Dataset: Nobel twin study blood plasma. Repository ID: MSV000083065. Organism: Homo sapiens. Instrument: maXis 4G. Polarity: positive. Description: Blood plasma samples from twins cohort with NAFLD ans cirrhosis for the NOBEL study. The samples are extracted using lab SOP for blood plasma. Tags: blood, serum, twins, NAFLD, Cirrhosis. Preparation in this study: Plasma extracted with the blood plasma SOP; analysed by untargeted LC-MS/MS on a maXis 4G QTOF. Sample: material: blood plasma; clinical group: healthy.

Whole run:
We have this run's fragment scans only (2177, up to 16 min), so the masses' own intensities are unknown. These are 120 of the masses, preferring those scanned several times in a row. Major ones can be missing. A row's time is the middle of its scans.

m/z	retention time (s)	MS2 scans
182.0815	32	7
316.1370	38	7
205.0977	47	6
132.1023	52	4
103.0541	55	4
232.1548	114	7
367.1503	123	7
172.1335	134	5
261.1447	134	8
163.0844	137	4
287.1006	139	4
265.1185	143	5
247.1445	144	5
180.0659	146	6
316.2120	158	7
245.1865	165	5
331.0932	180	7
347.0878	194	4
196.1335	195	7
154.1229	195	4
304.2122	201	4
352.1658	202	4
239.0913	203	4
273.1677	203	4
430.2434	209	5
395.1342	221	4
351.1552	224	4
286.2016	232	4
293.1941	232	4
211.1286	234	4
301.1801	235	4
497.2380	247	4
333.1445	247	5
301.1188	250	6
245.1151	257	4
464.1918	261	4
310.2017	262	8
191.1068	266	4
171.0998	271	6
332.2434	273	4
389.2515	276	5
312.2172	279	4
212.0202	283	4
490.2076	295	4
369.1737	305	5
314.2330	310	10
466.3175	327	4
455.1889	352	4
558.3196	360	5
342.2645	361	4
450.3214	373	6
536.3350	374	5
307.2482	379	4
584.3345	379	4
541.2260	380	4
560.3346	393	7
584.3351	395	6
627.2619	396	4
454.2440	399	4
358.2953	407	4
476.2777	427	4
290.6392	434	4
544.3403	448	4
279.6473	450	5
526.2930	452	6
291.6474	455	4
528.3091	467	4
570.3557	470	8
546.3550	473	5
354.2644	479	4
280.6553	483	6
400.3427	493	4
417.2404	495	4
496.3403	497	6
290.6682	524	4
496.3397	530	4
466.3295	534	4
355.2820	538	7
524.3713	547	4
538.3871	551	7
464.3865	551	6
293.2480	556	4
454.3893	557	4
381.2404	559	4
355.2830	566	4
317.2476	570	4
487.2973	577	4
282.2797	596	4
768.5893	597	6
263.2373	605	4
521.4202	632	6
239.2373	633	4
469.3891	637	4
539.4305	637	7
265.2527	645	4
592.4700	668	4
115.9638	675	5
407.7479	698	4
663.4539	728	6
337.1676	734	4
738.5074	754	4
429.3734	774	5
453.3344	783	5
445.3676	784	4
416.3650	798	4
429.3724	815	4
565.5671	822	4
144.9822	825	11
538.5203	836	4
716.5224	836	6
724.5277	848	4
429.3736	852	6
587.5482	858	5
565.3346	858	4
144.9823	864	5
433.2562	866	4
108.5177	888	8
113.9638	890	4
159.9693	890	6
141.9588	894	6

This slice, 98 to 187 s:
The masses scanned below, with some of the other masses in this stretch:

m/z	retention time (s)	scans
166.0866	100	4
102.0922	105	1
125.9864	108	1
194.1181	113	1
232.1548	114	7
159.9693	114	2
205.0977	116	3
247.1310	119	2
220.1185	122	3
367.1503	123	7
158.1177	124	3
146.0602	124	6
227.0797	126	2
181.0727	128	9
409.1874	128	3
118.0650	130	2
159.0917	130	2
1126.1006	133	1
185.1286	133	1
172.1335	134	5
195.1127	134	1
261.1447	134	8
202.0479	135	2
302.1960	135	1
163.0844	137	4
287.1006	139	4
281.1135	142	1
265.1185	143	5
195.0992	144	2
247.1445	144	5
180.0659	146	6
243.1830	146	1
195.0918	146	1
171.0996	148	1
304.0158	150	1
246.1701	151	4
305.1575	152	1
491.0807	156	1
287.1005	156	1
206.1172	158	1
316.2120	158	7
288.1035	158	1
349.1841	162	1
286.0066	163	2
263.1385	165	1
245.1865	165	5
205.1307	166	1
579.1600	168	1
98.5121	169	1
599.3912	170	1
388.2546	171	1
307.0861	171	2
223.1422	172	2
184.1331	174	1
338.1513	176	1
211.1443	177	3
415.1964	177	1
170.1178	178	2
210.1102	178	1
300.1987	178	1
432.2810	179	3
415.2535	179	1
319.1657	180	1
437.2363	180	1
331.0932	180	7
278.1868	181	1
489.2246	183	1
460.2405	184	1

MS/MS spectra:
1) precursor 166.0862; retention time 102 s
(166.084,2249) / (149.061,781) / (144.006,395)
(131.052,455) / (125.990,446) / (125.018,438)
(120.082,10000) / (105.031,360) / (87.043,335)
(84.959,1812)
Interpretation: Composition C9H12NO2+; not identified further. Confidence 1.00.
Peak formulas, by exact mass:
120.082 = C8H10N+ (CH2O2 lost)

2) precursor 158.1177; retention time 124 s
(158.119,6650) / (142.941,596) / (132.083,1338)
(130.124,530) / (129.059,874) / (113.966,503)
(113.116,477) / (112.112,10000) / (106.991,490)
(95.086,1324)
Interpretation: Ion C8H16NO2+, likely [M+H]+ of C8H15NO2; structure open. A better scan would help confirm this. Confidence 0.70.
Peak formulas, by exact mass:
158.119 = precursor
130.124 = C7H16NO+ (CO lost)
112.112 = C7H14N+ (CH2O2 lost)
95.086 = C7H11+ (CH5NO2 lost)

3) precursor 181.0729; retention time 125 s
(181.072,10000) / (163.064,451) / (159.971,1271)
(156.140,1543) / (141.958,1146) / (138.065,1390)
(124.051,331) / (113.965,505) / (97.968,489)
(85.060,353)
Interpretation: Ion formula probably C7H9N4O2+. A better scan would help confirm this.

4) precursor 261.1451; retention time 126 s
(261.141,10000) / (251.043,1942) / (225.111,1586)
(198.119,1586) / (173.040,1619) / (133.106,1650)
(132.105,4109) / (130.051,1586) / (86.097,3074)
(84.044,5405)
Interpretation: By mass alone: 84.044 C4H6NO+. Possible markers: 84.044 (glutamate or glutamine fragment).

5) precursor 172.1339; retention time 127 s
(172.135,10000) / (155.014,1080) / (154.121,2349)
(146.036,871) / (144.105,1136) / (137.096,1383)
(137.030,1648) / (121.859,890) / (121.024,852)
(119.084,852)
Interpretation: No annotation.

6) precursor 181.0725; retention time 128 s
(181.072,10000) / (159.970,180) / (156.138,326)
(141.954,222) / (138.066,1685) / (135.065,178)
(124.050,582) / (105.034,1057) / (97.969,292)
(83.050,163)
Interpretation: Ion C7H9N4O2+, likely [M+H]+ of C7H8N4O2; structure open. Confidence 0.85.
Peak formulas, by exact mass:
181.072 = precursor
138.066 = C6H8N3O+ (HNCO lost)
124.050 = C5H6N3O+ (C2H3NO lost)
83.050 = C5H7O+ (C2H2N4O lost)
Chance of each structure for C7H8N4O2 [M+H]+:
Theobromine, Cn1cnc2c1c(=O)[nH]c(=O)n2C (36%)
Paraxanthine, Cn1c(O)nc2ncn(C)c2c1=O (4%)
other (60%)

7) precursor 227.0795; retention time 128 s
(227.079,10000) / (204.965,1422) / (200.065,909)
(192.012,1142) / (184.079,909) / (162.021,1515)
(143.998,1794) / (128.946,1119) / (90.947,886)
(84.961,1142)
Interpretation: Ion formula probably C11H12N2NaO2+. Another ion of the same compound would help confirm this.

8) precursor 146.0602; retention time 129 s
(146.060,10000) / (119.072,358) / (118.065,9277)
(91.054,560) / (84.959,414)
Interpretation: Composition C9H8NO+; not identified further. A better scan would help confirm this. Confidence 0.98.
Peak formulas, by exact mass:
146.060 = precursor
118.065 = C8H8N+ (CO lost)
91.054 = C7H7+ (C2HNO lost)

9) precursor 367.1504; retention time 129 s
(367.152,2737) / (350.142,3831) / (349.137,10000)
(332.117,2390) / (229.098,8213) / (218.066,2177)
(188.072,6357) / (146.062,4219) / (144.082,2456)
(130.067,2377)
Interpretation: Composition C17H23N2O7+; not identified further.

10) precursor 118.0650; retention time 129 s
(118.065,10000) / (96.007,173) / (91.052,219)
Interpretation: Composition C8H8N+; not identified further. A better scan would help confirm this.

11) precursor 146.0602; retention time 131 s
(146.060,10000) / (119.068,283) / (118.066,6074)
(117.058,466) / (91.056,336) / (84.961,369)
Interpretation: Composition C9H8NO+; not identified further. A better scan would help confirm this. Confidence 0.98.
Peak formulas, by exact mass:
146.060 = precursor
118.066 = C8H8N+ (CO lost)

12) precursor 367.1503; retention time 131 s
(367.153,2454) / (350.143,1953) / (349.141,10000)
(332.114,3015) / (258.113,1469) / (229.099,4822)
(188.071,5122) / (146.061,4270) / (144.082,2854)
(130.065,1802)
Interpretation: Composition C17H23N2O7+; not identified further.

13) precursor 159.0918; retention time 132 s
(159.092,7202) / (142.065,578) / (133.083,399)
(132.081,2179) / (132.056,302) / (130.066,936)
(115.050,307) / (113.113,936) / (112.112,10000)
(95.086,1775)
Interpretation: Composition C10H11N2+; not identified further. A better scan would help confirm this.

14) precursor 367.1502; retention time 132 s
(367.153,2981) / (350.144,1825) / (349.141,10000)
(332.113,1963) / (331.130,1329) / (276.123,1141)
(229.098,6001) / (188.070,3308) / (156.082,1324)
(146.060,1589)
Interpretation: [M+H]+ of C17H22N2O7; probably 1-beta-D-Glucopyranosyl-L-tryptophan, NC(Cc1cn(C2OC(CO)C(O)C(O)C2O)c2ccccc12)C(=O)O or a near isomer. Confidence 0.83.
Peak formulas, by exact mass:
367.153 = precursor
349.141 = C17H21N2O6+ (H2O lost)
332.113 = C17H18NO6+ (H2O + NH3 lost)
276.123 = C15H18NO4+ (C2H5NO3 lost)
188.070 = C11H10NO2+
146.060 = C9H8NO+

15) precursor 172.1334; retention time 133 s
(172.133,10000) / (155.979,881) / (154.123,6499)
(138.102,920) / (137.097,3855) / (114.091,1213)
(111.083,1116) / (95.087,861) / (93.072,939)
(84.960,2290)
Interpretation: Ion C9H18NO2+, likely [M+H]+ of C9H17NO2; structure open. Confidence 0.85.
Peak formulas, by exact mass:
172.133 = precursor
154.123 = C9H16NO+ (H2O lost)
137.097 = C9H13O+ (H2O + NH3 lost)
114.091 = C6H12NO+ (C3H6O lost)
Chance of each structure for C9H17NO2 [M+H]+:
gabapentin, NCC1(CC(=O)O)CCCCC1 (33%)
other (67%)

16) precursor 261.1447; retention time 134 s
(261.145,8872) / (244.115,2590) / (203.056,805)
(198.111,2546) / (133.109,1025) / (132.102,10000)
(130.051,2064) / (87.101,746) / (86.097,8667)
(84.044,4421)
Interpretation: [M+H]+ of C11H20N2O5; probably gamma-Glutamylleucine, CC(C)CC(NC(=O)CCC(N)C(=O)O)C(=O)O or a near isomer. Confidence 0.87.
Peak formulas, by exact mass:
261.145 = precursor
132.102 = C6H14NO2+
86.097 = C5H12N+
84.044 = C4H6NO+
Chance of each structure for C11H20N2O5 [M+H]+:
gamma-Glutamylleucine, CC(C)CC(NC(=O)CCC(N)C(=O)O)C(=O)O (43%)
gamma-Glu-Ile, CCC(C)C(NC(=O)CCC(N)C(=O)O)C(=O)O (17%)
2-[[(4S)-4-amino-4-carboxybutanoyl]amino]hexanoic acid, CCCCC(NC(=O)CCC(N)C(=O)O)C(=O)O (3%)
other (37%)

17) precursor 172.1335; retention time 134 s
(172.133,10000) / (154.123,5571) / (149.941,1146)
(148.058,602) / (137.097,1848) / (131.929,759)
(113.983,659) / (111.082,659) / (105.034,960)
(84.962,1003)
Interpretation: Tentatively gabapentin, NCC1(CC(=O)O)CCCCC1 (C9H17NO2, [M+H]+).

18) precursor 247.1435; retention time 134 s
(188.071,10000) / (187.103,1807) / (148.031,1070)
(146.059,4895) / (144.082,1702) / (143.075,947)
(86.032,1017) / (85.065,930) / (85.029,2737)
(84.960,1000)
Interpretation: Composition C14H19N2O2+; not identified further. A better scan would help confirm this. Confidence 0.98.
Peak formulas, by exact mass:
188.071 = C11H10NO2+ (C3H9N lost)
85.065 = C5H9O+
85.029 = C4H5O2+

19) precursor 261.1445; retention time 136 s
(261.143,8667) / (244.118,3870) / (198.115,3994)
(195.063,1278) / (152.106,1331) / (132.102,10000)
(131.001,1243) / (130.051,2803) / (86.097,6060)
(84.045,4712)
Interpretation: Losses from the precursor: NH3 to 244.118, C5H7NO3 to 132.102. By mass alone: 132.102 C6H14NO2+, 86.097 C5H12N+. Possible markers: 86.097 (leucine or isoleucine immonium).

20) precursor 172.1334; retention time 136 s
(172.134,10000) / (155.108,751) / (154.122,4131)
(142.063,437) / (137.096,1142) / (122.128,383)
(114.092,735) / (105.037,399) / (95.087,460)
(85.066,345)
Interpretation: Tentatively gabapentin, NCC1(CC(=O)O)CCCCC1 (C9H17NO2, [M+H]+). Confidence 0.56.
Peak formulas, by exact mass:
172.134 = precursor
154.122 = C9H16NO+ (H2O lost)
137.096 = C9H13O+ (H2O + NH3 lost)
114.092 = C6H12NO+ (C3H6O lost)
Chance of each structure for C9H17NO2 [M+H]+:
gabapentin, NCC1(CC(=O)O)CCCCC1 (56%)
other (44%)

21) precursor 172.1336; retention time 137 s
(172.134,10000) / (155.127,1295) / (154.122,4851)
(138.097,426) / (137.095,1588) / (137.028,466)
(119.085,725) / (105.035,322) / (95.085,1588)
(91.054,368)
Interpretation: Tentatively gabapentin, NCC1(CC(=O)O)CCCCC1 (C9H17NO2, [M+H]+). A better scan would help confirm this. Confidence 0.52.
Peak formulas, by exact mass:
172.134 = precursor
154.122 = C9H16NO+ (H2O lost)
119.085 = C9H11+ (2 H2O + NH3 lost)
95.085 = C7H11+ (C2H7NO2 lost)
91.054 = C7H7+
Chance of each structure for C9H17NO2 [M+H]+:
gabapentin, NCC1(CC(=O)O)CCCCC1 (52%)
other (48%)

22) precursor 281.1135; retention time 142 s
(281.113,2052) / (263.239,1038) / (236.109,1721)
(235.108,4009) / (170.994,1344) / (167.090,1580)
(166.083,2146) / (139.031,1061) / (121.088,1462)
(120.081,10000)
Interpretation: Ion C13H17N2O5+, likely [M+H]+ of C13H16N2O5; structure open. Confidence 0.93. Class: Carboxylic acids and derivatives.
Peak formulas, by exact mass:
281.113 = precursor
235.108 = C12H15N2O3+ (CH2O2 lost)
120.081 = C8H10N+
Chance of each structure for C13H16N2O5 [M+H]+:
H-phe-asp-oh, NC(Cc1ccccc1)C(=O)NC(CC(=O)O)C(=O)O (22%)
beta-aspartyl-phenylalanine, NC(CC(=O)NC(Cc1ccccc1)C(=O)O)C(=O)O (22%)
Asp-Phe, NC(CC(=O)O)C(=O)NC(Cc1ccccc1)C(=O)O (11%)
other (45%)

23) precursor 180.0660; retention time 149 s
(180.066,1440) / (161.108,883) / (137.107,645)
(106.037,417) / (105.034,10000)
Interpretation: Composition C9H10NO3+; not identified further. Confidence 1.00. Class: Benzene and substituted derivatives.
Peak formulas, by exact mass:
180.066 = precursor
105.034 = C7H5O+ (C2H5NO2 lost)

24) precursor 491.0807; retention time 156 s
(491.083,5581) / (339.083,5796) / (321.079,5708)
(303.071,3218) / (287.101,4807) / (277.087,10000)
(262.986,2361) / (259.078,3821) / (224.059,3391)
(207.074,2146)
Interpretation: No confident match or formula.

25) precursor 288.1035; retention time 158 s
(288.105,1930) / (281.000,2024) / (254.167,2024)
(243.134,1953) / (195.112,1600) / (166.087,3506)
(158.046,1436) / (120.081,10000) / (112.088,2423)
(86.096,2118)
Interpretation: By mass alone: 158.046 C7H4N5+, 120.081 C8H10N+, 86.096 C5H12N+. Possible markers: 120.081 (phenylalanine immonium), 86.096 (leucine or isoleucine immonium).

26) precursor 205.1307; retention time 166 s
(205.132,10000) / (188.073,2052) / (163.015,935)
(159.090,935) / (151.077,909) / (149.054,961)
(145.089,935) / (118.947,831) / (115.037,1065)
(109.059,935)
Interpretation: Losses from the precursor: C2H6O to 159.090.

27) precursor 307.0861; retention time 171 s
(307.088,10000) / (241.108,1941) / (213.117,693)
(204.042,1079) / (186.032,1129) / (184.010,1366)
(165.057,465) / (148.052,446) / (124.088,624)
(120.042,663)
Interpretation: Ion C13H15N4O3S+, likely [M+H]+ of C13H14N4O3S; structure open. Confidence 0.90.
Peak formulas, by exact mass:
307.088 = precursor
241.108 = C13H13N4O+ (H2O2S lost)
186.032 = C11H6O3+•
148.052 = C9H8O2+•
124.088 = C6H10N3+
120.042 = C5H4N4+•
Chance of each structure for C13H14N4O3S [M+H]+:
C=Nc1ccc(S(=O)(=O)Nc2nc(C)cc(C)n2)cc1O (in silico) (11%)
Cc1cc(C)nc(NS(=O)(=O)c2ccc(NC=O)cc2)n1 (10%)
formylsulfamethin, Cc1cc(NS(=O)(=O)c2ccc(NC=O)cc2)nc(C)n1 (5%)
CC(=O)Nc1ccc(S(=O)(=O)Nc2nccc(C)n2)cc1 (3%)
other (71%)

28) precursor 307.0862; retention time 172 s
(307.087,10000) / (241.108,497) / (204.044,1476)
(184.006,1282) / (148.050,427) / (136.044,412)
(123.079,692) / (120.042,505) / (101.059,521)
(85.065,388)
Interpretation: Ion formula probably C13H15N4O3S+.

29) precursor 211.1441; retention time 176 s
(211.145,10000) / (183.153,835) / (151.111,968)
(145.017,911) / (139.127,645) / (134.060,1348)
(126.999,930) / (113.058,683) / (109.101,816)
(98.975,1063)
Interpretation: Composition C11H19N2O2+; not identified further.

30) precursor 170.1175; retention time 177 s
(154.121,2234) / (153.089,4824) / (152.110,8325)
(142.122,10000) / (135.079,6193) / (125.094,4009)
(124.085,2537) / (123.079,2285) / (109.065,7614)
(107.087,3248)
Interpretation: Losses from the precursor: CO to 142.122, H2O + NH3 to 135.079. By mass alone: 109.065 C7H9O+.

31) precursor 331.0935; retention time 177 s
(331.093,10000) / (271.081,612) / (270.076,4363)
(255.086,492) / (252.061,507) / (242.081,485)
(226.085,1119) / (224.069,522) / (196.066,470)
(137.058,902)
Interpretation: Ion formula probably C16H15N2O6+. A better scan would help confirm this. Confidence 0.72.
Peak formulas, by exact mass:
331.093 = precursor
270.076 = C15H12NO4+ (CH3NO2 lost)
242.081 = C14H12NO3+ (C2H3NO3 lost)
224.069 = C11H12O5+•
Chance of each structure for C16H14N2O6 [M+H]+:
COC(=O)c1c(C)nc(C)c(C(=O)O)c1-c1ccccc1[N+](=O)[O-] (25%)
COc1ccc(C(CC(=O)O)C[N+](=O)[O-])c2c1oc1ccncc12 (3%)
other (72%)

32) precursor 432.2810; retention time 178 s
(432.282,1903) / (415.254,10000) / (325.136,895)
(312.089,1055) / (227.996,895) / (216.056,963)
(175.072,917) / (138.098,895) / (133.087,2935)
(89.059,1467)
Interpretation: Likely Nonaethylene glycol, OCCOCCOCCOCCOCCOCCOCCOCCOCCO (C18H38O10, [M+NH4]+). Confidence 0.78. Class: Organooxygen compounds. A better scan would help confirm this.
Peak formulas, by exact mass:
432.282 = precursor
415.254 = C18H39O10+ (NH3 lost)
89.059 = C4H9O2+ (*CCOCCO)
Chance of each structure for C18H38O10 [M+NH4]+:
Nonaethylene glycol, OCCOCCOCCOCCOCCOCCOCCOCCOCCO (78%)
other (22%)

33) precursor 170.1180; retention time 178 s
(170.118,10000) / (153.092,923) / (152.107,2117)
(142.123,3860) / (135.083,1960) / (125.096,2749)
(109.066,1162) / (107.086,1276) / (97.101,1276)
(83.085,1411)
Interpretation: Composition C9H16NO2+; not identified further. Confidence 0.97.
Peak formulas, by exact mass:
170.118 = precursor
153.092 = C9H13O2+ (NH3 lost)
152.107 = C9H14NO+ (H2O lost)
142.123 = C8H16NO+ (CO lost)
125.096 = C8H13O+ (CH3NO lost)
107.086 = C8H11+ (CH5NO2 lost)
97.101 = C7H13+ (C2H3NO2 lost)
83.085 = C6H11+ (C3H5NO2 lost)

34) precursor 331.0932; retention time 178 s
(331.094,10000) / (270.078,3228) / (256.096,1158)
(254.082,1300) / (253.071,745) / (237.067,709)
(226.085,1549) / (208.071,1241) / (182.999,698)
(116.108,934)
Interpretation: Ion formula probably C16H15N2O6+.

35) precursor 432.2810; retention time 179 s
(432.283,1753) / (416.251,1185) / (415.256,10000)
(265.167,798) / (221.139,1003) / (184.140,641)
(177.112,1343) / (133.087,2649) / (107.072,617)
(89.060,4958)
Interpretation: Ion formula probably C18H42NO10+. The call may need more than this one scan.

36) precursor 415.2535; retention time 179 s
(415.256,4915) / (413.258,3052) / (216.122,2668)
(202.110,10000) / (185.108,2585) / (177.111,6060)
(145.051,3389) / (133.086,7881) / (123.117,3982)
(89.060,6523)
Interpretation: Elutes with scan 32, and the two masses fit one molecule, C18H38O10, as [M+NH4]+ there and [M+H]+ here. The ion is then C18H39O10+.

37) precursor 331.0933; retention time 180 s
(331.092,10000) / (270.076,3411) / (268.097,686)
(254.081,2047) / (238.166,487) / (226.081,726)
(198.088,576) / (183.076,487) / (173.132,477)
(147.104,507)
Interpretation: Tentatively COC(=O)c1c(C)nc(C)c(C(=O)O)c1-c1ccccc1[N+](=O)[O-] (C16H14N2O6, [M+H]+). Confidence 0.50.
Peak formulas, by exact mass:
331.092 = precursor
270.076 = C15H12NO4+ (CH3NO2 lost)
254.081 = C15H12NO3+ (CH3NO3 lost)
183.076 = C8H11N2O3+
Chance of each structure for C16H14N2O6 [M+H]+:
COC(=O)c1c(C)nc(C)c(C(=O)O)c1-c1ccccc1[N+](=O)[O-] (50%)
other (50%)

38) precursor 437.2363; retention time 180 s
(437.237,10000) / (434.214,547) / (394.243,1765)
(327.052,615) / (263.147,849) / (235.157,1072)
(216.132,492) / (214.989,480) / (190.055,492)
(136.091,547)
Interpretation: Comes out with scan 32, and the two masses fit one molecule, C18H38O10, as [M+NH4]+ there and [M+Na]+ here. The ion is then C18H38NaO10+.

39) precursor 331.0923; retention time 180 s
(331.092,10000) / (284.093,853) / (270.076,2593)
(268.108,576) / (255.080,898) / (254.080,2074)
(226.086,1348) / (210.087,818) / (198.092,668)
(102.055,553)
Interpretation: Ion C16H15N2O6+, likely [M+H]+ of C16H14N2O6; structure open.

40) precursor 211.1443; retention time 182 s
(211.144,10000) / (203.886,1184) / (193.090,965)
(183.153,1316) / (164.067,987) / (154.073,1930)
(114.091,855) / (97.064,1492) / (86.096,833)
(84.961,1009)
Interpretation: [M+H]+ of C11H18N2O2; a weak lead is Cyclo(proline-leucine), CC(C)CC1NC(=O)C2CCCN2C1=O or something close to it.

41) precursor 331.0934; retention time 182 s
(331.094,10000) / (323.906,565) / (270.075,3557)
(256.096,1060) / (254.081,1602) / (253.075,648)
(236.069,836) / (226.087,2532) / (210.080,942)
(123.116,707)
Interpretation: Ion formula probably C16H15N2O6+. A better scan would help confirm this.

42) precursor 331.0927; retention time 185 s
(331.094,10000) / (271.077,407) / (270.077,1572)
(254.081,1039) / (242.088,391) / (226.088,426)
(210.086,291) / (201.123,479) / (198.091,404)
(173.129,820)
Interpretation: Ion C16H15N2O6+, likely [M+H]+ of C16H14N2O6; structure open.

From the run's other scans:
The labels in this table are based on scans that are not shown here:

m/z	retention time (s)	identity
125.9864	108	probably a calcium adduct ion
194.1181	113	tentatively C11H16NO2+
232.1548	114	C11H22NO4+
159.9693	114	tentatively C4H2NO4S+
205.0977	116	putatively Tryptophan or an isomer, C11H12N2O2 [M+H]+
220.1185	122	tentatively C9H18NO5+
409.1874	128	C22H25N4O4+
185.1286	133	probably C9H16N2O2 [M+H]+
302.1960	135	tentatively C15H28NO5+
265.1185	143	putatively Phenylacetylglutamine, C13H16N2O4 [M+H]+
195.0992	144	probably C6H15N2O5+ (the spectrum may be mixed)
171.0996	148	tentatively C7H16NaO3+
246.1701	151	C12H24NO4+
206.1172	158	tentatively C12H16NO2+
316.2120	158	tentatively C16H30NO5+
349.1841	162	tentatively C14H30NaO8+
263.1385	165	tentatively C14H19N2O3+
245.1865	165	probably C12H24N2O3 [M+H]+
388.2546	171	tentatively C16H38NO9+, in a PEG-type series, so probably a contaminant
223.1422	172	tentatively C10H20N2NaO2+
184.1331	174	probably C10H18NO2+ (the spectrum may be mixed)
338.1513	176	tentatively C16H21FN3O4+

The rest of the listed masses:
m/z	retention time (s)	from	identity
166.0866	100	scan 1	C9H12NO2+
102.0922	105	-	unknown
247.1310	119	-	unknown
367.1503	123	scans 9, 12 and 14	likely 1-beta-D-Glucopyranosyl-L-tryptophan or an isomer, C17H22N2O7 [M+H]+
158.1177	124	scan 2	probably C8H15NO2 [M+H]+
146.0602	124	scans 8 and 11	probably C9H8NO+
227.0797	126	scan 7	tentatively C11H12N2NaO2+
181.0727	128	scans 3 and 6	probably C7H8N4O2 [M+H]+
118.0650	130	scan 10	probably C8H8N+
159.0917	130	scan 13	probably C10H11N2+
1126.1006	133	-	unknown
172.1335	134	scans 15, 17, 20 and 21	tentatively gabapentin, C9H17NO2 [M+H]+
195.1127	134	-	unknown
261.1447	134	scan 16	likely gamma-Glutamylleucine or an isomer, C11H20N2O5 [M+H]+
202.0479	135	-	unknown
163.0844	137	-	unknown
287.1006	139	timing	probably [M+Na]+ of the molecule that gives 265.1185 (putatively Phenylacetylglutamine)
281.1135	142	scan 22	probably C13H16N2O5 [M+H]+
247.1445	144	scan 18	probably C14H19N2O2+
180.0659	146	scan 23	C9H10NO3+
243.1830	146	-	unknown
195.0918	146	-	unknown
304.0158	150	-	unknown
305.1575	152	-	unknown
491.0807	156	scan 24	unknown
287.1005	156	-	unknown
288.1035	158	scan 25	unknown
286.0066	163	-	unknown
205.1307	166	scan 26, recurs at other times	unknown (perhaps background, or a peak's tail)
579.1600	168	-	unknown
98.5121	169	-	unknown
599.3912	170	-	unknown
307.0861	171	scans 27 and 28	probably C13H14N4O3S [M+H]+
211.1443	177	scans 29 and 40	tentatively Cyclo(proline-leucine) or an isomer, C11H18N2O2 [M+H]+
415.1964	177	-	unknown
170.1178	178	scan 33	C9H16NO2+
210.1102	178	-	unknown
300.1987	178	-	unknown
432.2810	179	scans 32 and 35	likely Nonaethylene glycol, C18H38O10 [M+NH4]+, usually a lab contaminant
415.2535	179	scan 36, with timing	probably [M+H]+ of the molecule that gives 432.2810 (likely Nonaethylene glycol), usually a lab contaminant
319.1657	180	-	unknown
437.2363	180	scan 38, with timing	probably [M+Na]+ of the molecule that gives 432.2810 (likely Nonaethylene glycol), usually a lab contaminant
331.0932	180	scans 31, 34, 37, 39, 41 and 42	tentatively COC(=O)c1c(C)nc(C)c(C(=O)O)c1-c1ccccc1[N+](=O)[O-], C16H14N2O6 [M+H]+
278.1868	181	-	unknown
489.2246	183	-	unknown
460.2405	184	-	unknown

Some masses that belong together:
- At 143 s, 2 masses probably come from one molecule, putatively Phenylacetylglutamine (C13H16N2O4): 265.1185 [M+H]+ and 287.1006 [M+Na]+.
- At 179 s, 3 masses probably come from one molecule, likely Nonaethylene glycol (C18H38O10), usually a lab contaminant: 432.2810 [M+NH4]+, 415.2535 [M+H]+ and 437.2363 [M+Na]+.